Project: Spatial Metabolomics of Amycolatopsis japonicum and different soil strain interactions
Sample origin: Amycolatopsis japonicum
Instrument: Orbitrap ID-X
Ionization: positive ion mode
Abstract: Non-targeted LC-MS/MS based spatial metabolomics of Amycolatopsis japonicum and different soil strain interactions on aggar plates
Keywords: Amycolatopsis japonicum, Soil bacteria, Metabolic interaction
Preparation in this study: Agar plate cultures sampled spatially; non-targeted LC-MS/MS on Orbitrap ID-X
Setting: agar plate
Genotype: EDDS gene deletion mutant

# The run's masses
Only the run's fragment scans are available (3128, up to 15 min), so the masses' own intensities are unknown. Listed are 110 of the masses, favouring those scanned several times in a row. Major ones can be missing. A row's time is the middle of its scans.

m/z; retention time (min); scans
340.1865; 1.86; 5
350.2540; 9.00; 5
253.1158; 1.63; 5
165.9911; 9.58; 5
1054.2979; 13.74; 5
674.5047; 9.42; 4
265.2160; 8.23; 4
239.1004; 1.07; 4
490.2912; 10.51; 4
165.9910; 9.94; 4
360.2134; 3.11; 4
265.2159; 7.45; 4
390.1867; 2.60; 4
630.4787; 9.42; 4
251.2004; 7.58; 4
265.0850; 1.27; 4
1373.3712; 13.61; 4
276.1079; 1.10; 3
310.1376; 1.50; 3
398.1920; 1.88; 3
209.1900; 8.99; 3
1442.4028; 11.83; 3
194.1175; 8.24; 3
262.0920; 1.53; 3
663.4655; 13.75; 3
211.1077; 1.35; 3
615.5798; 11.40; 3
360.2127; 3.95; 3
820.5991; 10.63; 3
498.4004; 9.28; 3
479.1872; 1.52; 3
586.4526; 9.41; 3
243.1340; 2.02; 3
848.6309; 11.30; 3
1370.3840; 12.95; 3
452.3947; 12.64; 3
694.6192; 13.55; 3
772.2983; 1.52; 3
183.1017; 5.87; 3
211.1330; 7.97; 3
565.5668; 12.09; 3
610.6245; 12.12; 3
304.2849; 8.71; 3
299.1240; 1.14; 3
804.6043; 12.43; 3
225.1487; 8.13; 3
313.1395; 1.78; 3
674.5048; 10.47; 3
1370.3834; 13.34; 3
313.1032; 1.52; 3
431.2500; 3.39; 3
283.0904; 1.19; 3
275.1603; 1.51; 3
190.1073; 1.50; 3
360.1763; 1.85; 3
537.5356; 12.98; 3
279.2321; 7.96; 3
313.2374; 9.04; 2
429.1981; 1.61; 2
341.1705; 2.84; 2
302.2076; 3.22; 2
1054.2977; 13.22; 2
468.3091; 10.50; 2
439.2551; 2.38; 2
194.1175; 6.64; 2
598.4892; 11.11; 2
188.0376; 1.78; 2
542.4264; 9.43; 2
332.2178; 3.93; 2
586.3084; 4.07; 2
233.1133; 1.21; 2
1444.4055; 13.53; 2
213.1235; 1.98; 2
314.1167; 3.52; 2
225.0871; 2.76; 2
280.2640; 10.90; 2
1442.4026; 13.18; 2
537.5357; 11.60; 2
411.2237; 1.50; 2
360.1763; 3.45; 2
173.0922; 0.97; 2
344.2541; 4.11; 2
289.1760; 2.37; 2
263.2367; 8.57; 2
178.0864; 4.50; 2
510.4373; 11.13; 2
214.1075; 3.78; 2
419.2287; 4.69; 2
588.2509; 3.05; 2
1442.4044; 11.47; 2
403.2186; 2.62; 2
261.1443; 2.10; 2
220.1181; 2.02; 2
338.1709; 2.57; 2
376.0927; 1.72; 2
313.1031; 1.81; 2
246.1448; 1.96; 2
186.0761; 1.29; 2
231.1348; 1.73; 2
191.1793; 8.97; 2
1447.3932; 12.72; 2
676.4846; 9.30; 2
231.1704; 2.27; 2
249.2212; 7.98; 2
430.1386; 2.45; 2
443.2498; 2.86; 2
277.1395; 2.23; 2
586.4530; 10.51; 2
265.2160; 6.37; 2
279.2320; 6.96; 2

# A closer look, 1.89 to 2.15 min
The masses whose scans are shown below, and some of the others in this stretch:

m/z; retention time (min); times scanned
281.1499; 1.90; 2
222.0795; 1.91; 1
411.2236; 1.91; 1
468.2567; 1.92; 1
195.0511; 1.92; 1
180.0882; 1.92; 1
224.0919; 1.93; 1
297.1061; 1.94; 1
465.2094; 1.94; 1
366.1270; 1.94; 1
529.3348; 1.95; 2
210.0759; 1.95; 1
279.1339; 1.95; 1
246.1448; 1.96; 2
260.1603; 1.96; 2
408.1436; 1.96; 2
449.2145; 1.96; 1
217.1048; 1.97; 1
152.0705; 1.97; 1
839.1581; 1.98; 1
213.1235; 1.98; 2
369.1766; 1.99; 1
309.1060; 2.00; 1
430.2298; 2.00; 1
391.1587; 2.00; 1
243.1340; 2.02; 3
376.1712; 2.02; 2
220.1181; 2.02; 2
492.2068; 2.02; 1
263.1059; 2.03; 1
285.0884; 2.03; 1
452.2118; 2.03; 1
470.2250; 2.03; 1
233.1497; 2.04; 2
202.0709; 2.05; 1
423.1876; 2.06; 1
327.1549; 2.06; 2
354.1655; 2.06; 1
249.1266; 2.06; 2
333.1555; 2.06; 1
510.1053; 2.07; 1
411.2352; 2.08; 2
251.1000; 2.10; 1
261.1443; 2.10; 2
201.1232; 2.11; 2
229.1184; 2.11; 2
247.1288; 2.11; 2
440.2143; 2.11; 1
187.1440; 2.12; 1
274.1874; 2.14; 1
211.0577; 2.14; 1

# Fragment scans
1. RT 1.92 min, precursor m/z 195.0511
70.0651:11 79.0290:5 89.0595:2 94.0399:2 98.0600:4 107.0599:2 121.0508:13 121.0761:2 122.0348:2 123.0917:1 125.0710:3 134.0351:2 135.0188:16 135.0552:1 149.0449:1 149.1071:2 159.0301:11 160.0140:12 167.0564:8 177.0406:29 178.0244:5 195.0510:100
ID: Tentatively Nc1nc2[nH]cc(C(=O)O)c2c(=O)[nH]1 (C7H6N4O3, [M+H]+).
Structure candidates for C7H6N4O3 [M+H]+, most likely first:
- Nc1nc2[nH]cc(C(=O)O)c2c(=O)[nH]1 0.60
- Nc1nc2c(C(=O)O)c[nH]c2c(=O)[nH]1 0.05
- not listed 0.35
Annotated peaks:
- 195.0510: C7H7N4O3+ precursor
- 178.0244: C7H4N3O3+ (NH3 lost)
- 177.0406: C7H5N4O2+ (H2O lost)
- 167.0564: C6H7N4O2+ (CO lost)
- 149.0449: C6H5N4O+ (CH2O2 lost)
- 134.0351: C6H4N3O+ (CH3NO2 lost)
- 122.0348: C5H4N3O+ (C2H3NO2 lost)
- 121.0508: C5H5N4+ (C2H2O3 lost)
- 107.0599: C6H7N2+ (CN2O3 lost)
- 94.0399: C4H4N3+ (C3H3NO3 lost)
- 79.0290: C4H3N2+ (C3H4N2O3 lost)

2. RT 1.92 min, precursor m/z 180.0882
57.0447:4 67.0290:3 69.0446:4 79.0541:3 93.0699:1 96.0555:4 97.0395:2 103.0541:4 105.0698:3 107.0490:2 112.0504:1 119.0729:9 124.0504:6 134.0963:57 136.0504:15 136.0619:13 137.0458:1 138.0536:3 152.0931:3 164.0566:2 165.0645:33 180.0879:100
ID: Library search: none. No formula scored well. Fragments with one fitting formula: 152.0931 C6H10N5+, 136.0619 C5H6N5+, 134.0963 C9H12N+, 124.0504 C5H6N3O+, 103.0541 C8H7+, 96.0555 C4H6N3+, 69.0446 C3H5N2+, 57.0447 C2H5N2+. Possible markers: 136.0619 (protonated adenine).

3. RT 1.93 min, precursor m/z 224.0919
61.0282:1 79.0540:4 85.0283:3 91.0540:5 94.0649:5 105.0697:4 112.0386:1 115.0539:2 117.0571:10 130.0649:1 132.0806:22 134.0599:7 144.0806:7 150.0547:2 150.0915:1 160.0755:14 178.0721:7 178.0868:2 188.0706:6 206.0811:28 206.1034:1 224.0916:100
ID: Likely formula C11H13NO4 ([M+H]+, ion C11H14NO4+).
Annotated peaks:
- 224.0916: C11H14NO4+ precursor
- 206.0811: C11H12NO3+ (H2O lost)
- 188.0706: C11H10NO2+ (2 H2O lost)
- 178.0868: C10H12NO2+ (CH2O2 lost)
- 160.0755: C10H10NO+ (CH2O2 + H2O lost)
- 150.0915: C9H12NO+ (C2H2O3 lost)
- 150.0547: C8H8NO2+ (C3H6O2 lost)
- 144.0806: C10H10N+ (CH4O4 lost)
- 134.0599: C8H8NO+ (C3H6O3 lost)
- 132.0806: C9H10N+ (C2H4O4 lost)
- 130.0649: C9H8N+ (C2H6O4 lost)
- 117.0571: C8H7N+•
- 115.0539: C9H7+ (C2H7NO4 lost)
- 112.0386: C5H6NO2+ (C6H8O2 lost)
- 105.0697: C8H9+ (C3H5NO4 lost)
- 94.0649: C6H8N+ (C5H6O4 lost)
- 91.0540: C7H7+ (C4H7NO4 lost)
- 85.0283: C4H5O2+ (C7H9NO2 lost)
- 79.0540: C6H7+ (C5H7NO4 lost)
- 61.0282: C2H5O2+ (C9H9NO2 lost)

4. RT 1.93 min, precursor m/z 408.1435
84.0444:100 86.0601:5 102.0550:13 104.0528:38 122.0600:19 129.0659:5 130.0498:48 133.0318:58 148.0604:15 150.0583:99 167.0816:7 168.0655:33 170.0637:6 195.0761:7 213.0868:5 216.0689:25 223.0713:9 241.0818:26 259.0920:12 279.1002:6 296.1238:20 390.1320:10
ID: Likely formula C15H25N3O8S ([M+H]+, ion C15H26N3O8S+). Class: Carboxylic acids and derivatives.
Structure candidates for C15H25N3O8S [M+H]+, most likely first:
- gamma-Glutamyl-gamma-glutamyl-methionine, CSCCC(NC(=O)CCC(NC(=O)CCC(N)C(=O)O)C(=O)O)C(=O)O 0.23
- CSCCC(NC(=O)CCC(N)C(=O)NC(CCC(=O)O)C(=O)O)C(=O)O (in silico) 0.03
- not listed 0.74
Annotated peaks:
- 390.1320: C15H24N3O7S+ (H2O lost)
- 296.1238: C13H18N3O5+
- 279.1002: C10H19N2O5S+ (C5H7NO3 lost)
- 259.0920: C10H15N2O6+ (C5H11NO2S lost)
- 241.0818: C10H13N2O5+ (C5H13NO3S lost)
- 223.0713: C10H11N2O4+
- 216.0689: C9H14NO3S+ (C6H12N2O5 lost)
- 213.0868: C9H13N2O4+ (C6H13NO4S lost)
- 195.0761: C9H11N2O3+
- 170.0637: C8H12NOS+
- 168.0655: C8H10NO3+
- 167.0816: C8H11N2O2+
- 150.0583: C5H12NO2S+
- 148.0604: C5H10NO4+
- 133.0318: C5H9O2S+
- 130.0498: C5H8NO3+
- 129.0659: C5H9N2O2+
- 122.0600: C7H8NO+
- 104.0528: C4H10NS+
- 102.0550: C4H8NO2+
- 86.0601: C4H8NO+
- 84.0444: C4H6NO+

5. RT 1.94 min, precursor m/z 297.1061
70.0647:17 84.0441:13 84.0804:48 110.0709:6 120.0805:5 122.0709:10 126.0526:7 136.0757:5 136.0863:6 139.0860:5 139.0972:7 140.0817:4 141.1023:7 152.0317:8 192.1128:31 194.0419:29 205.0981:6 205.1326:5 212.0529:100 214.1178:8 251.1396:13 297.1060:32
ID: Likely formula C11H18N2O6 ([M+Na]+, ion C11H18N2NaO6+). Class: Carboxylic acids and derivatives.
Structure candidates for C11H18N2O6 [M+Na]+, most likely first:
- CCC(NC(=O)C(CCC(=O)O)NC(C)=O)C(=O)O (in silico) 0.09
- CCC(NC(=O)CCC(NC(C)=O)C(=O)O)C(=O)O (in silico) 0.03
- not listed 0.88
Annotated peaks:
- 297.1060: C11H18N2NaO6+ precursor
- 212.0529: C7H11NNaO5+ (C4H7NO lost)
- 194.0419: C7H9NNaO4+ (C4H9NO2 lost)
- 152.0317: C5H7NNaO3+ (C6H11NO3 lost)
- 141.1023: C7H13N2O+ (C4H5NaO5 lost)
- 139.0860: C7H11N2O+ (C4H7NaO5 lost)
- 136.0757: C8H10NO+ (C3H8NNaO5 lost)
- 126.0526: C4H9NNaO2+ (C7H9NO4 lost)
- 120.0805: C8H10N+ (C3H8NNaO6 lost)
- 84.0804: C5H10N+
- 84.0441: C4H6NO+
- 70.0647: C4H8N+

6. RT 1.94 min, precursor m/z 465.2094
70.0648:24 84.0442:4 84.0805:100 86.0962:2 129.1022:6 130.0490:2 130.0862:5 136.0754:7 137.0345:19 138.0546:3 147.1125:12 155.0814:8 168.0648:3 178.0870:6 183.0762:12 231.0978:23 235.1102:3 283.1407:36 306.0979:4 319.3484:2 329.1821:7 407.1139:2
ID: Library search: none. Formula candidates: C20H29N6O7+ 0.19. Fragments with one fitting formula: 155.0814 C7H11N2O2+, 147.1125 C6H15N2O2+, 136.0754 C8H10NO+, 130.0862 C6H12NO2+, 129.1022 C6H13N2O+, 84.0805 C5H10N+, 70.0648 C4H8N+. Possible markers: 84.0805 (lysine or pipecolate immonium), 70.0648 (proline immonium).

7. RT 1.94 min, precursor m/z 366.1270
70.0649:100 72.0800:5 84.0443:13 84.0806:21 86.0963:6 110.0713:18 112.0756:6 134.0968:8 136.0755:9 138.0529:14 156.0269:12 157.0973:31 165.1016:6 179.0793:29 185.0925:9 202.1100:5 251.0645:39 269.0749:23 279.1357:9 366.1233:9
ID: Composition C14H21N3NaO7+; not identified further. This ion alone may not settle the call.
Annotated peaks:
- 366.1233: C14H21N3NaO7+ precursor
- 269.0749: C9H14N2NaO6+ (C5H7NO lost)
- 251.0645: C9H12N2NaO5+ (C5H9NO2 lost)
- 179.0793: C7H12N2NaO2+ (C7H9NO5 lost)
- 165.1016: C9H13N2O+
- 157.0973: C7H13N2O2+
- 156.0269: C4H7NNaO4+
- 138.0529: C5H9NNaO2+
- 136.0755: C8H10NO+
- 134.0968: C9H12N+
- 110.0713: C5H8N3+
- 86.0963: C5H12N+
- 84.0806: C5H10N+
- 84.0443: C4H6NO+
- 72.0800: C4H10N+
- 70.0649: C4H8N+

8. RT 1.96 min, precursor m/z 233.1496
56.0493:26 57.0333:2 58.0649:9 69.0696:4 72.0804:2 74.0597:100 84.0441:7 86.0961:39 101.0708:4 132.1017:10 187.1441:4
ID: Likely formula C10H20N2O4 ([M+H]+, ion C10H21N2O4+). Class: Carboxylic acids and derivatives.
Annotated peaks:
- 187.1441: C9H19N2O2+ (CH2O2 lost)
- 132.1017: C6H14NO2+ (C4H7NO2 lost)
- 86.0961: C5H12N+ (C5H9NO4 lost)
- 84.0441: C4H6NO+ (C6H15NO3 lost)
- 74.0597: C3H8NO+ (C7H13NO3 lost)
- 58.0649: C3H8N+ (C7H13NO4 lost)
- 56.0493: C3H6N+ (C7H15NO4 lost)

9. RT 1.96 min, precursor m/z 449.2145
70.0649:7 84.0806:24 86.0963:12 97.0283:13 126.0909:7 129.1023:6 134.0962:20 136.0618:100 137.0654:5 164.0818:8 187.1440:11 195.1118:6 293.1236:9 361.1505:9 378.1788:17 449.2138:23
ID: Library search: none. Formula candidates: C20H29N6O6+ 0.32. Fragments with one fitting formula: 136.0618 C5H6N5+, 134.0962 C9H12N+, 129.1023 C6H13N2O+, 126.0909 C7H12NO+, 97.0283 C5H5O2+, 86.0963 C5H12N+, 84.0806 C5H10N+, 70.0649 C4H8N+. Possible markers: 136.0618 (protonated adenine), 84.0806 (lysine or pipecolate immonium).

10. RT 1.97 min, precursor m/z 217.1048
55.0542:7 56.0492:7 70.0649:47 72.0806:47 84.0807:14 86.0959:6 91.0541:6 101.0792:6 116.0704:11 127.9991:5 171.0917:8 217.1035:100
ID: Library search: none. No formula scored well. Fragments with one fitting formula: 91.0541 C7H7+, 86.0959 C5H12N+, 84.0807 C5H10N+, 72.0806 C4H10N+, 70.0649 C4H8N+, 56.0492 C3H6N+, 55.0542 C4H7+. Possible markers: 84.0807 (lysine or pipecolate immonium), 70.0649 (proline immonium).

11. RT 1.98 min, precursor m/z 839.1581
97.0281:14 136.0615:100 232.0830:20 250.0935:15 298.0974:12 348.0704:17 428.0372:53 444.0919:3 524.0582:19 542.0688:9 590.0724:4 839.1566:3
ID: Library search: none. No formula scored well. Fragments with one fitting formula: 136.0615 C5H6N5+, 97.0281 C5H5O2+. Possible markers: 136.0615 (protonated adenine).

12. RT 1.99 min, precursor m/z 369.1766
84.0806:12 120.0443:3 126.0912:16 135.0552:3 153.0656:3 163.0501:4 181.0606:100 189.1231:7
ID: Likely formula C16H24N4O6 ([M+H]+, ion C16H25N4O6+). Class: Carboxylic acids and derivatives. This ion alone may not settle the call.
Annotated peaks:
- 189.1231: C8H17N2O3+ (C8H8N2O3 lost)
- 181.0606: C8H9N2O3+ (C8H16N2O3 lost)
- 163.0501: C8H7N2O2+
- 126.0912: C7H12NO+
- 84.0806: C5H10N+

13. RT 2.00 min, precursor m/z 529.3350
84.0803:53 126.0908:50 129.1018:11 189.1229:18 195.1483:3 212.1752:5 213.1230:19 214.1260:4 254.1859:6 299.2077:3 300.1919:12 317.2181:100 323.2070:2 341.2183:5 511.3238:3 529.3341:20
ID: Likely formula C24H44N6O7 ([M+H]+, ion C24H45N6O7+). Class: Carboxylic acids and derivatives.
Annotated peaks:
- 529.3341: C24H45N6O7+ precursor
- 341.2183: C16H29N4O4+ (C8H16N2O3 lost)
- 317.2181: C14H29N4O4+
- 300.1919: C14H26N3O4+
- 254.1859: C13H24N3O2+
- 213.1230: C10H17N2O3+
- 212.1752: C11H22N3O+
- 189.1229: C8H17N2O3+
- 129.1018: C6H13N2O+
- 126.0908: C7H12NO+
- 84.0803: C5H10N+

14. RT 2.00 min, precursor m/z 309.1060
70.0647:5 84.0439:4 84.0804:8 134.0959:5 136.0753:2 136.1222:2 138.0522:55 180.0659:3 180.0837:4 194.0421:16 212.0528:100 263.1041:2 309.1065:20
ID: Likely formula C12H18N2O6 ([M+Na]+, ion C12H18N2NaO6+). Class: Carboxylic acids and derivatives.
Structure candidates for C12H18N2O6 [M+Na]+, most likely first:
- CC(=O)NC(CCC(=O)O)C(=O)N1CCCC1C(=O)O (in silico) 0.21
- not listed 0.79
Annotated peaks:
- 309.1065: C12H18N2NaO6+ precursor
- 212.0528: C7H11NNaO5+ (C5H7NO lost)
- 194.0421: C7H9NNaO4+ (C5H9NO2 lost)
- 138.0522: C5H9NNaO2+ (C7H9NO4 lost)
- 134.0959: C9H12N+ (C3H6NNaO6 lost)
- 84.0804: C5H10N+
- 84.0439: C4H6NO+
- 70.0647: C4H8N+

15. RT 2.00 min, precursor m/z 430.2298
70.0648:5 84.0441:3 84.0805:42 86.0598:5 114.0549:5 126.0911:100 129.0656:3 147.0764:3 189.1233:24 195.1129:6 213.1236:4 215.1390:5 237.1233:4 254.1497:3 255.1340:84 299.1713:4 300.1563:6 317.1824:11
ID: Best ion formula, uncertain: C18H32N5O7+.
Annotated peaks:
- 317.1824: C13H25N4O5+ (C5H7NO2 lost)
- 255.1340: C12H19N2O4+ (C6H13N3O3 lost)
- 237.1233: C12H17N2O3+ (C6H15N3O4 lost)
- 215.1390: C10H19N2O3+
- 213.1236: C10H17N2O3+
- 195.1129: C10H15N2O2+
- 189.1233: C8H17N2O3+
- 126.0911: C7H12NO+
- 114.0549: C5H8NO2+
- 86.0598: C4H8NO+
- 84.0805: C5H10N+
- 70.0648: C4H8N+

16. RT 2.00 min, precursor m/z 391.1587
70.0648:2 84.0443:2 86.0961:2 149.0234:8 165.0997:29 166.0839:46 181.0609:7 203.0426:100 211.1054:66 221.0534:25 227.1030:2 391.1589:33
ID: Comes out with scan 12, and together they fit one molecule, C16H24N4O6, as [M+H]+ there and [M+Na]+ here. The ion is then C16H24N4NaO6+.
Annotated peaks:
- 391.1589: C16H24N4NaO6+ precursor
- 221.0534: C8H10N2NaO4+ (C8H14N2O2 lost)
- 211.1054: C8H16N2NaO3+ (C8H8N2O3 lost)
- 203.0426: C8H8N2NaO3+ (C8H16N2O3 lost)
- 181.0609: C8H9N2O3+
- 166.0839: C7H13NNaO2+
- 165.0997: C7H14N2NaO+
- 149.0234: C8H5O3+

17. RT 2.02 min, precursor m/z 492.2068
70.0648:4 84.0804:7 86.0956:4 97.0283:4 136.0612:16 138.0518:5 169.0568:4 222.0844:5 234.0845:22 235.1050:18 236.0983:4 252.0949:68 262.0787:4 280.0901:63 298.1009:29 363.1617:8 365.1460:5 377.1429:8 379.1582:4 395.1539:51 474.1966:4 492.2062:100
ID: Likely formula C20H31N5O8 ([M+Na]+, ion C20H31N5NaO8+). Class: Polypeptides.
Structure candidates for C20H31N5O8 [M+Na]+, most likely first:
- CC(=O)NC(CO)C(=O)NC(CCC(N)=O)C(=O)N1CCCC1C(=O)N1CCCC1C(=O)O (in silico) 0.16
- not listed 0.84
Annotated peaks:
- 492.2062: C20H31N5NaO8+ precursor
- 474.1966: C20H29N5NaO7+ (H2O lost)
- 379.1582: C15H24N4NaO6+ (C5H7NO2 lost)
- 377.1429: C15H22N4NaO6+ (C5H9NO2 lost)
- 298.1009: C10H17N3NaO6+ (C10H14N2O2 lost)
- 280.0901: C10H15N3NaO5+
- 252.0949: C9H15N3NaO4+
- 236.0983: C6H14N5O5+
- 235.1050: C10H16N2NaO3+
- 234.0845: C9H13N3NaO3+
- 222.0844: C8H13N3NaO3+
- 138.0518: C5H9NNaO2+
- 97.0283: C5H5O2+
- 86.0956: C5H12N+
- 84.0804: C5H10N+
- 70.0648: C4H8N+

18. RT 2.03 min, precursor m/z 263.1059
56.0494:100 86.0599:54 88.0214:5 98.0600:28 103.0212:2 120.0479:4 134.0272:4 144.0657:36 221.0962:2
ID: Composition C10H19N2O4S+; not identified further. Class: Carboxylic acids and derivatives.
Annotated peaks:
- 144.0657: C6H10NO3+ (C4H9NOS lost)
- 120.0479: C4H10NOS+ (C6H9NO3 lost)
- 98.0600: C5H8NO+ (C5H11NO3S lost)
- 88.0214: C3H6NS+ (C7H13NO4 lost)
- 86.0599: C4H8NO+ (C6H11NO3S lost)
- 56.0494: C3H6N+

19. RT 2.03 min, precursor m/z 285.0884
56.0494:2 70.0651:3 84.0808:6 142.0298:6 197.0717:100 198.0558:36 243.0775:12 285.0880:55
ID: Tentatively 2-acetamido-4-(2-acetamidoethylsulfanyl)butanoic acid, CC(=O)NCCSCCC(NC(C)=O)C(=O)O (C10H18N2O4S, [M+Na]+). Class: Carboxylic acids and derivatives. This ion alone may not settle the call.
Annotated peaks:
- 285.0880: C10H18N2NaO4S+ precursor
- 243.0775: C8H16N2NaO3S+ (C2H2O lost)
- 198.0558: C7H13NNaO2S+ (C3H5NO2 lost)
- 197.0717: C7H14N2NaOS+ (C3H4O3 lost)
- 142.0298: C4H9NNaOS+ (C6H9NO3 lost)
- 84.0808: C5H10N+

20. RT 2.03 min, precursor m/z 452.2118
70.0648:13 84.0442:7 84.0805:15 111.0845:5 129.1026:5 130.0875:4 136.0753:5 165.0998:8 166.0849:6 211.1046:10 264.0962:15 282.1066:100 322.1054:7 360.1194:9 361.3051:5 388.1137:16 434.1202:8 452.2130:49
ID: Best ion formula, uncertain: C20H30N5O7+. This ion alone may not settle the call.

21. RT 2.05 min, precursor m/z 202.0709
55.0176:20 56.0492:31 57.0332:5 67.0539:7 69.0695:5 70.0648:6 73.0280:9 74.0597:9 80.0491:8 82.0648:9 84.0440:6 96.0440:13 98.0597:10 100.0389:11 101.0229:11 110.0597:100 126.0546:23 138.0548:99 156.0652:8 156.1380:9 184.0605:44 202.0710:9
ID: Composition C8H12NO5+; not identified further. Class: Carboxylic acids and derivatives.
Annotated peaks:
- 202.0710: C8H12NO5+ precursor
- 184.0605: C8H10NO4+ (H2O lost)
- 156.0652: C7H10NO3+ (CH2O2 lost)
- 138.0548: C7H8NO2+ (CH2O2 + H2O lost)
- 126.0546: C6H8NO2+ (C2H4O3 lost)
- 110.0597: C6H8NO+ (C2H4O4 lost)
- 101.0229: C4H5O3+ (C4H7NO2 lost)
- 100.0389: C4H6NO2+ (C4H6O3 lost)
- 98.0597: C5H8NO+ (C3H4O4 lost)
- 96.0440: C5H6NO+ (C3H6O4 lost)
- 84.0440: C4H6NO+ (C4H6O4 lost)
- 82.0648: C5H8N+ (C3H4O5 lost)
- 80.0491: C5H6N+ (C3H6O5 lost)
- 74.0597: C3H8NO+ (C5H4O4 lost)
- 73.0280: C3H5O2+ (C5H7NO3 lost)
- 70.0648: C4H8N+ (C4H4O5 lost)
- 69.0695: C5H9+ (C3H3NO5 lost)
- 67.0539: C5H7+ (C3H5NO5 lost)
- 57.0332: C3H5O+ (C5H7NO4 lost)
- 56.0492: C3H6N+ (C5H6O5 lost)
- 55.0176: C3H3O+ (C5H9NO4 lost)

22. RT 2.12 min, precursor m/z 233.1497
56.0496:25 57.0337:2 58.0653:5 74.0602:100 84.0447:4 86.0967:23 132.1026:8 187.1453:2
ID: Likely formula C10H20N2O4 ([M+H]+, ion C10H21N2O4+). Class: Carboxylic acids and derivatives.
Annotated peaks:
- 132.1026: C6H14NO2+ (C4H7NO2 lost)
- 86.0967: C5H12N+ (C5H9NO4 lost)
- 74.0602: C3H8NO+ (C7H13NO3 lost)
- 58.0653: C3H8N+ (C7H13NO4 lost)
- 56.0496: C3H6N+ (C7H15NO4 lost)

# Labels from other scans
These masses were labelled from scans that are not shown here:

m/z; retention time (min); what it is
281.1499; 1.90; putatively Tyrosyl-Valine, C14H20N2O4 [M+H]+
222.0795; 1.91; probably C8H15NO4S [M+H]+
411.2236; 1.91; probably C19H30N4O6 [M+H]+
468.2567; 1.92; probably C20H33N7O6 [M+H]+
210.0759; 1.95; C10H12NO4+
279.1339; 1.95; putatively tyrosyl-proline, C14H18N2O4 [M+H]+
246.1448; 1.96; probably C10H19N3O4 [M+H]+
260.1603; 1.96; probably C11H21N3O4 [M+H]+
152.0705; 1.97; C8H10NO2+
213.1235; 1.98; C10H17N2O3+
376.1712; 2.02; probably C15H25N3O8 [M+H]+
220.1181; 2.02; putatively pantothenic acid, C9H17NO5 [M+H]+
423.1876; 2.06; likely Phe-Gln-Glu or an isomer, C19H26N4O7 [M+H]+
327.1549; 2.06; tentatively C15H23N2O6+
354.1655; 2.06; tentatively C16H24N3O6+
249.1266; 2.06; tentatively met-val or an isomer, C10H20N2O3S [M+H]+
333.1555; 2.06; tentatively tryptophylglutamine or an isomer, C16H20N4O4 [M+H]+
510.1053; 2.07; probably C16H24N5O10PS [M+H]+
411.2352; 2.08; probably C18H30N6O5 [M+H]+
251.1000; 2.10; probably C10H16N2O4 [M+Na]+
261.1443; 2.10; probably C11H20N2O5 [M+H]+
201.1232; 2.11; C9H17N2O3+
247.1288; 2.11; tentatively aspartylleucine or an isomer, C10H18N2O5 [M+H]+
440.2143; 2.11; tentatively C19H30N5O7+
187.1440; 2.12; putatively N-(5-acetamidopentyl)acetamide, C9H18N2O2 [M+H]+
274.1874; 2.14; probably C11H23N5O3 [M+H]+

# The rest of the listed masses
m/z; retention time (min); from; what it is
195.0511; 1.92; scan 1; tentatively Nc1nc2[nH]cc(C(=O)O)c2c(=O)[nH]1, C7H6N4O3 [M+H]+
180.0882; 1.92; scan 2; unassigned
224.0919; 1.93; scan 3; probably C11H13NO4 [M+H]+
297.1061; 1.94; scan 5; probably C11H18N2O6 [M+Na]+
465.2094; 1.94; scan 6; unassigned
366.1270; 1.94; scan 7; probably C14H21N3NaO7+
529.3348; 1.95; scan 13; probably C24H44N6O7 [M+H]+
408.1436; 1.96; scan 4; probably C15H25N3O8S [M+H]+
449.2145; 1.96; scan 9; unassigned
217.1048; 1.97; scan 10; unassigned
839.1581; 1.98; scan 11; unassigned
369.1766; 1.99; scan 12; probably C16H24N4O6 [M+H]+
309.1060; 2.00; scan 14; probably C12H18N2O6 [M+Na]+
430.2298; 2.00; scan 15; tentatively C18H32N5O7+
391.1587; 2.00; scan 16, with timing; probably [M+Na]+ of the molecule that gives 369.1766 (C16H24N4O6)
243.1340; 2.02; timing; probably [M+H-NH3]+ of the molecule that gives 260.1603 (C11H21N3O4)
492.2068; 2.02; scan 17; probably C20H31N5O8 [M+Na]+
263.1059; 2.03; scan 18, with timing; probably [M+H]+ of the molecule that gives 285.0884 (C10H18N2O4S)
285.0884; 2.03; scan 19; tentatively 2-acetamido-4-(2-acetamidoethylsulfanyl)butanoic acid, C10H18N2O4S [M+Na]+
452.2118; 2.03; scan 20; tentatively C20H30N5O7+
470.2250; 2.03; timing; probably [M+H]+ of the molecule that gives 492.2068 (C20H31N5O8)
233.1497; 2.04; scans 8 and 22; probably C10H20N2O4 [M+H]+
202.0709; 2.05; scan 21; C8H12NO5+
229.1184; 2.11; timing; probably [M+H]+ of the molecule that gives 251.1000 (C10H16N2O4)
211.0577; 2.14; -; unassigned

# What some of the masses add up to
- At 1.96 min, 2 masses probably come from one molecule, C11H21N3O4: 260.1603 [M+H]+ and 243.1340 [M+H-NH3]+.
- At 1.99 min, 2 masses probably come from one molecule, C16H24N4O6: 369.1766 [M+H]+ and 391.1587 [M+Na]+.
- At 2.02 min, 2 masses probably come from one molecule, C20H31N5O8: 492.2068 [M+Na]+ and 470.2250 [M+H]+.
- At 2.03 min, 2 masses probably come from one molecule, tentatively 2-acetamido-4-(2-acetamidoethylsulfanyl)butanoic acid (C10H18N2O4S): 285.0884 [M+Na]+ and 263.1059 [M+H]+.
- At 2.10 min, 2 masses probably come from one molecule, C10H16N2O4: 251.1000 [M+Na]+ and 229.1184 [M+H]+.